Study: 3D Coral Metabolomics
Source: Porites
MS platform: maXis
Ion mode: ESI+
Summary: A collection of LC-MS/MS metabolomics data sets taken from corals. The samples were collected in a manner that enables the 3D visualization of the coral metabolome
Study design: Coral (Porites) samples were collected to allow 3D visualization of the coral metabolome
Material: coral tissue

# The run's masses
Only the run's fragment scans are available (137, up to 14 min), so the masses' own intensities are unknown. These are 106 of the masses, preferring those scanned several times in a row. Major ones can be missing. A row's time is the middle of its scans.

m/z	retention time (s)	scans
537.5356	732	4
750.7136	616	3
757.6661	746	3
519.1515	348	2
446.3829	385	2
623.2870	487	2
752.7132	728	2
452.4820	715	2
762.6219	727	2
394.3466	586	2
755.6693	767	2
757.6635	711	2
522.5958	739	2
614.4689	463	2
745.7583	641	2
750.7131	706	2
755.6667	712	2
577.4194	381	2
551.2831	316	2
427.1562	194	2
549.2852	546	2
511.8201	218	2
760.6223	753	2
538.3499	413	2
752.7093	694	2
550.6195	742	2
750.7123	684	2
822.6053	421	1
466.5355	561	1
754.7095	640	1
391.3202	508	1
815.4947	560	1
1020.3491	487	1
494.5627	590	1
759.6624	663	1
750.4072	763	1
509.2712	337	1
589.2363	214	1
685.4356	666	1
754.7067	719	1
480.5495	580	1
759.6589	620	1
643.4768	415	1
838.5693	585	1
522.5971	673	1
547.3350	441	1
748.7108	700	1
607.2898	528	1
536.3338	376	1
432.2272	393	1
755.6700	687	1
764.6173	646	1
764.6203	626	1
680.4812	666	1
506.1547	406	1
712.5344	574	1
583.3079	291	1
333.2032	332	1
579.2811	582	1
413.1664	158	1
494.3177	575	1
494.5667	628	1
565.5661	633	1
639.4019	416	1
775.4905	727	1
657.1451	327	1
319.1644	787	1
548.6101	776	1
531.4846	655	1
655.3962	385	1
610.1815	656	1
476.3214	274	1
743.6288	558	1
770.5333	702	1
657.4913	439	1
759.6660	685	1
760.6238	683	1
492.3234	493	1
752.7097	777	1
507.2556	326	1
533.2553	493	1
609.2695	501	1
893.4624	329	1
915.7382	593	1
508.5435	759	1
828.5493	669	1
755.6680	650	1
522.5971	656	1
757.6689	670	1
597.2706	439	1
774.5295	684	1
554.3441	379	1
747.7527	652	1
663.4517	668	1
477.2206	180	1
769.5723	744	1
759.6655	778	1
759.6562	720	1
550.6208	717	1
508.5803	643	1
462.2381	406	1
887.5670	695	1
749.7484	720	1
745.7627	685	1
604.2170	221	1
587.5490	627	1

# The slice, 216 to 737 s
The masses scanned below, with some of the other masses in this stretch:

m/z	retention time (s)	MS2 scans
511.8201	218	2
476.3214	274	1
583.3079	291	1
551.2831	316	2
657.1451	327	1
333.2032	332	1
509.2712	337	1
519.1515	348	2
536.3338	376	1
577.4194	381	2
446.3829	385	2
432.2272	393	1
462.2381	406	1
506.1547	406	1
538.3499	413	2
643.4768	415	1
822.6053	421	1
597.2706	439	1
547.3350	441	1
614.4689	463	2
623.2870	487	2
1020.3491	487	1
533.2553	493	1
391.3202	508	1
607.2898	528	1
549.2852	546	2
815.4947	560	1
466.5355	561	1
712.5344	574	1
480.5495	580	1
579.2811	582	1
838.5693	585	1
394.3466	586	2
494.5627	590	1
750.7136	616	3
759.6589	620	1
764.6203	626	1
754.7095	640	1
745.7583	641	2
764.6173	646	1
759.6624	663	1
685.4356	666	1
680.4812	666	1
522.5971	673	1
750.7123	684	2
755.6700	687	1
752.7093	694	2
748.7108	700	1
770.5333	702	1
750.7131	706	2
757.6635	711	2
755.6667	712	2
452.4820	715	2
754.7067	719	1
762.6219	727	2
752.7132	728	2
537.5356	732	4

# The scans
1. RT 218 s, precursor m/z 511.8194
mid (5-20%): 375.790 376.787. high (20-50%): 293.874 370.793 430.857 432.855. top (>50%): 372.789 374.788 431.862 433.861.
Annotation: Reads as inorganic or metal-containing ion. (p = 0.80)

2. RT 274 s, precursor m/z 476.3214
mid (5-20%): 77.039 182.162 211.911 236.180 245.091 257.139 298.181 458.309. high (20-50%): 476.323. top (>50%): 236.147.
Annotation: Precursor loses H2O to 458.309. By mass alone: 77.039 C6H5+. No formula scored well. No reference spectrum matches.

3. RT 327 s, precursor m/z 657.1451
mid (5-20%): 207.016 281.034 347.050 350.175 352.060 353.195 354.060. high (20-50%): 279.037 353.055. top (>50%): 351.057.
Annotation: Best ion formula, uncertain: C31H29O16+. (p = 0.54).
Fragment ions:
279.037 C9H11O10+
351.057 C12H15O12+

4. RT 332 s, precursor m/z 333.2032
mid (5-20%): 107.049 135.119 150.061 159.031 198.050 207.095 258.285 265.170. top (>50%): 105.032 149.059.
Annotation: No formula scored well. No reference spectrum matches.

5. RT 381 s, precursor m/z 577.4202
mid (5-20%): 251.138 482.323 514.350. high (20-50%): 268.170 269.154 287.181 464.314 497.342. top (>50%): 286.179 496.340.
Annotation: Ranked ion formulas (unconfirmed): C33H57N2O6+ 0.26. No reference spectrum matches.

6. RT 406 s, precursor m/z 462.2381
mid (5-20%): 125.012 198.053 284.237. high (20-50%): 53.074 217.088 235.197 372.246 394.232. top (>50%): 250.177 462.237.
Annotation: No formula scored well. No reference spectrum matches.

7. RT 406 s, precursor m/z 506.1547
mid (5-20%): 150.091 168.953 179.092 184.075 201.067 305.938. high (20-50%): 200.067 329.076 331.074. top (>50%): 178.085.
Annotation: No formula scored well. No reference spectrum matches.

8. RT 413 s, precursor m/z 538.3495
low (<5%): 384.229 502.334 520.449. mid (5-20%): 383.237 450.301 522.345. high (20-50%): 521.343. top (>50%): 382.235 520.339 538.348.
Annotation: Precursor loses H2O to 520.339. Ranked ion formulas (unconfirmed): C26H53NO8P+ 0.84. Top candidate: [M+H]+ of C26H52NO8P. Under C26H53NO8P+: peaks explained: 520.339 C26H51NO7P+, 450.301 C22H45NO6P+, 382.235 C17H37NO6P+. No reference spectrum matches.

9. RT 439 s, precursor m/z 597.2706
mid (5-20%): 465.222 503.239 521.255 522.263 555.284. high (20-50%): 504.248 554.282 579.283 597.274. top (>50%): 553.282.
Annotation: Precursor loses CO2 to 553.282. No formula scored well. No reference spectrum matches.

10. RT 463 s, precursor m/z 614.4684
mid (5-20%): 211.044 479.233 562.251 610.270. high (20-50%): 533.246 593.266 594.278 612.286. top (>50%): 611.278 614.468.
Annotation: No formula scored well. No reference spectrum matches.

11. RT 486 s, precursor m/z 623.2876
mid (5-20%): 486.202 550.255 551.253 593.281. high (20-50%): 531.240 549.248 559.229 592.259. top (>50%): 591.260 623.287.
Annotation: Best ion formula, uncertain: C36H39N4O6+. (p = 0.78). Class: Tetrapyrroles and derivatives.
Candidates for C36H38N4O6 [M+H]+, with the chance of each:
C=Cc1c2[nH]c(c1C)C=C1NC(=C3c4[nH]c(c(C)c4C(=O)C3C(=O)OC)C=c3[nH]c(c(C=O)c3CC)=C2)C(CCC(=O)OC)C1C 13%
COC(=O)CCC1=C(C)C2=NC1=CC1=NC(=CC3=NC(=Cc4[nH]c(c(=C(C)O)c4C)=C2)C(C(C)=O)=C3C)C(C)=C1CCC(=O)OC 12%
COC(=O)CCC1=C(C)c2cc3[nH]c(cc4[nH]c(cc5nc(cc1n2)C(CCC(=O)OC)=C5C)c(C1CO1)c4C)c(C1CO1)c3C 8%
COC(=O)CCC1=C(C)c2cc3[nH]c(cc4nc(cc5[nH]c(cc1n2)c(CCC(=O)OC)c5C)C(C1CO1)=C4C)c(C1CO1)c3C 6%
COC(=O)CCc1c(C)c2cc3nc(cc4nc(cc5[nH]c(cc1[nH]2)c(CCC(=O)OC)c5C)C(C1CO1)=C4C)C(C1CO1)=C3C 4%
other 57%
Fragment ions:
486.202 C28H28N3O5+
531.240 C33H31N4O3+ loss of C3H8O3
549.248 C33H33N4O4+ loss of C3H6O2
550.255 C35H36NO5+ loss of CH3N3O
551.253 C34H35N2O5+ loss of C2H4N2O
591.260 C35H35N4O5+ loss of CH4O
623.287 C36H39N4O6+ (precursor)

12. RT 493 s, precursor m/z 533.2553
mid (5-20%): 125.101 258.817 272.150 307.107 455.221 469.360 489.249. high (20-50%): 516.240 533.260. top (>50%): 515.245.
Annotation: C26H30FN10O2+ fits the precursor's mass; [M+H]+ of C26H29FN10O2. Structure not assigned.
Fragment ions:
515.245 C26H28FN10O+ loss of H2O

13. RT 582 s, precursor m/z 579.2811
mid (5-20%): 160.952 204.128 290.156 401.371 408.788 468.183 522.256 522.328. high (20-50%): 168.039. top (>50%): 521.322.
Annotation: By mass alone: 168.039 C6H6N3O3+. No formula scored well. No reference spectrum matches.

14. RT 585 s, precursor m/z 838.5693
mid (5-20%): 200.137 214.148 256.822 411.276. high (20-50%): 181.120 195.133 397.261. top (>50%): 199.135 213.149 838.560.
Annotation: Best ion formula, uncertain: C46H80NO12+. Some main peaks are unassigned, so the spectrum may be mixed.

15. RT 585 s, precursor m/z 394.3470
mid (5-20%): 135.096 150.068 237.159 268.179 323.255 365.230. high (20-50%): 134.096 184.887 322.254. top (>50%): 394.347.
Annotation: Tentatively DODPA, CC(C)(C)CC(C)(C)c1ccc(Nc2ccc(C(C)(C)CC(C)(C)C)cc2)cc1 or a related isomer (C28H43N, [M+H]+).

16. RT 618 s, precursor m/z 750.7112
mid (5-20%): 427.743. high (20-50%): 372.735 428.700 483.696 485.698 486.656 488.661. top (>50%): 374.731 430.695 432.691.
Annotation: Best ion formula, uncertain: C51H92NO2+. Some main peaks are unassigned, so the spectrum may be mixed.

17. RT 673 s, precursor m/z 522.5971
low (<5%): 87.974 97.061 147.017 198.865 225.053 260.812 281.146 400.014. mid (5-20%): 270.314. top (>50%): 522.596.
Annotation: Best ion formula, uncertain: C36H76N+.

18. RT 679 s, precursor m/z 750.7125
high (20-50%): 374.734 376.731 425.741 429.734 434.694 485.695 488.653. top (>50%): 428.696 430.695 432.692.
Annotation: Best ion formula, uncertain: C51H92NO2+. Some main peaks are unassigned, so the spectrum may be mixed.

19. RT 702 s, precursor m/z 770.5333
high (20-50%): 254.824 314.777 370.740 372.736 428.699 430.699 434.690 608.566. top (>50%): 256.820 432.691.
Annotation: Best ion formula, uncertain: C42H77NO9P+. Some main peaks are unassigned, so the spectrum may be mixed.

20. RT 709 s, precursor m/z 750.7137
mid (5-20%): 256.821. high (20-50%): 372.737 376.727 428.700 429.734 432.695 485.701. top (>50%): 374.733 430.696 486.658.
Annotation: Best ion formula, uncertain: C51H92NO2+. Some main peaks are unassigned, so the spectrum may be mixed.

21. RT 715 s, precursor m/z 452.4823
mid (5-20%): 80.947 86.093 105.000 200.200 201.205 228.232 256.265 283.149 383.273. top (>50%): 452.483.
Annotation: Best ion formula, uncertain: C30H62NO+.

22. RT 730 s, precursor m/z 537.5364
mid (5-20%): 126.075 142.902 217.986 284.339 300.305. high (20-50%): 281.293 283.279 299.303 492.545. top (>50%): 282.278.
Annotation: C34H69N2O2+; most likely C34H68N2O2 as [M+H]+. No structure assigned.

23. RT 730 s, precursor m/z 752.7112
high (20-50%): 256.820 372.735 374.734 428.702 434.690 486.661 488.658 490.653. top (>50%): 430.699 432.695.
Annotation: Best ion formula, uncertain: C47H94NO5+. Some main peaks are unassigned, so the spectrum may be mixed.

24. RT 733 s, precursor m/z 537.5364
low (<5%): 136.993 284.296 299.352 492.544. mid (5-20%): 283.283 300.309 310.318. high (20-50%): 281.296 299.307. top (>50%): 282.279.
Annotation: C34H69N2O2+; most likely C34H68N2O2 as [M+H]+. No structure assigned. This scan alone may not settle the call. (p = 0.77).
Candidates for C34H68N2O2 [M+H]+, with the chance of each:
N-[2-(hexadecanoylamino)ethyl]hexadecanamide, CCCCCCCCCCCCCCCC(=O)NCCNC(=O)CCCCCCCCCCCCCCC 27%
2-hexyl-N-[2-(2-hexyldecanoylamino)ethyl]decanamide, CCCCCCCCC(CCCCCC)C(=O)NCCNC(=O)C(CCCCCC)CCCCCCCC 3%
other 70%
Fragment ions:
281.296 C18H37N2+
282.279 C18H36NO+
299.307 C18H39N2O+

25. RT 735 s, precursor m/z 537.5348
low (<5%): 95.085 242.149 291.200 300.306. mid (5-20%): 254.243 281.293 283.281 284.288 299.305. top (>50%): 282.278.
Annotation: C34H69N2O2+; most likely C34H68N2O2 as [M+H]+. No structure assigned. This scan alone may not settle the call. (p = 0.77).
Candidates for C34H68N2O2 [M+H]+, with the chance of each:
N-[2-(hexadecanoylamino)ethyl]hexadecanamide, CCCCCCCCCCCCCCCC(=O)NCCNC(=O)CCCCCCCCCCCCCCC 27%
2-hexyl-N-[2-(2-hexyldecanoylamino)ethyl]decanamide, CCCCCCCCC(CCCCCC)C(=O)NCCNC(=O)C(CCCCCC)CCCCCCCC 3%
other 70%
Fragment ions:
281.293 C18H37N2+
282.278 C18H36NO+
299.305 C18H39N2O+

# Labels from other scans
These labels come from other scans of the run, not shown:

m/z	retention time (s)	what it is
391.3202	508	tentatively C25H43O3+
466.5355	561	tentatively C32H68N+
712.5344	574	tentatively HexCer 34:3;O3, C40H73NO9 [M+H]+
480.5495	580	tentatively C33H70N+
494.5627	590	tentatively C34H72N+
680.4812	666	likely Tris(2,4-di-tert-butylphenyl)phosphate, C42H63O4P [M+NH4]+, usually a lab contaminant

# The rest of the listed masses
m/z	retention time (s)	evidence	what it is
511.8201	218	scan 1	probably an inorganic or metal-containing ion
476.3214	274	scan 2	unlabelled
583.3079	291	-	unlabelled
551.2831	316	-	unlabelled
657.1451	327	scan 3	tentatively C31H29O16+
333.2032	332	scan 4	unlabelled
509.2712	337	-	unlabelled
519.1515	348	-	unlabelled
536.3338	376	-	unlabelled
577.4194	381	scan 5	unlabelled
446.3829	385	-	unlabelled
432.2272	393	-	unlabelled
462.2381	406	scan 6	unlabelled
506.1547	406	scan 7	unlabelled
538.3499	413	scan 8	unlabelled
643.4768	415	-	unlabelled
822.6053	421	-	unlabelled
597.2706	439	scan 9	unlabelled
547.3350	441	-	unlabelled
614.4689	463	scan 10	unlabelled
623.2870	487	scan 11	tentatively C36H39N4O6+
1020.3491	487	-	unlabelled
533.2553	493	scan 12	probably C26H29FN10O2 [M+H]+
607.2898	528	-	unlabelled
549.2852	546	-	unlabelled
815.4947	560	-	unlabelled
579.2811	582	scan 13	unlabelled
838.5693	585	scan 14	tentatively C46H80NO12+ (the spectrum may be mixed)
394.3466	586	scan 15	tentatively DODPA or an isomer, C28H43N [M+H]+, usually a lab contaminant
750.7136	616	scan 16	tentatively C51H92NO2+ (the spectrum may be mixed)
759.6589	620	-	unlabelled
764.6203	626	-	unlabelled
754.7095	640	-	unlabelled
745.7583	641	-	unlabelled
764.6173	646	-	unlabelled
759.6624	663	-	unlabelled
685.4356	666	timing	probably [M+Na]+ of the molecule that gives 680.4812 (likely Tris(2,4-di-tert-butylphenyl)phosphate), usually a lab contaminant
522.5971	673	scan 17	tentatively C36H76N+
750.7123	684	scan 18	tentatively C51H92NO2+ (the spectrum may be mixed)
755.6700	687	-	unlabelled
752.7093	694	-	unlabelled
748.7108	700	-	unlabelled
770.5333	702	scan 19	tentatively C42H77NO9P+ (the spectrum may be mixed)
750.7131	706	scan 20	tentatively C51H92NO2+ (the spectrum may be mixed)
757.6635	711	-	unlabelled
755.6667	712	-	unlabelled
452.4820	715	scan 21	tentatively C30H62NO+
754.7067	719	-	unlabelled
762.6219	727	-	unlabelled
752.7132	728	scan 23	tentatively C47H94NO5+ (the spectrum may be mixed)
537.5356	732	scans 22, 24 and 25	probably C34H68N2O2 [M+H]+

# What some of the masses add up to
- At 666 s, 2 masses probably come from one molecule, likely Tris(2,4-di-tert-butylphenyl)phosphate (C42H63O4P), usually a lab contaminant: 680.4812 [M+NH4]+ and 685.4356 [M+Na]+.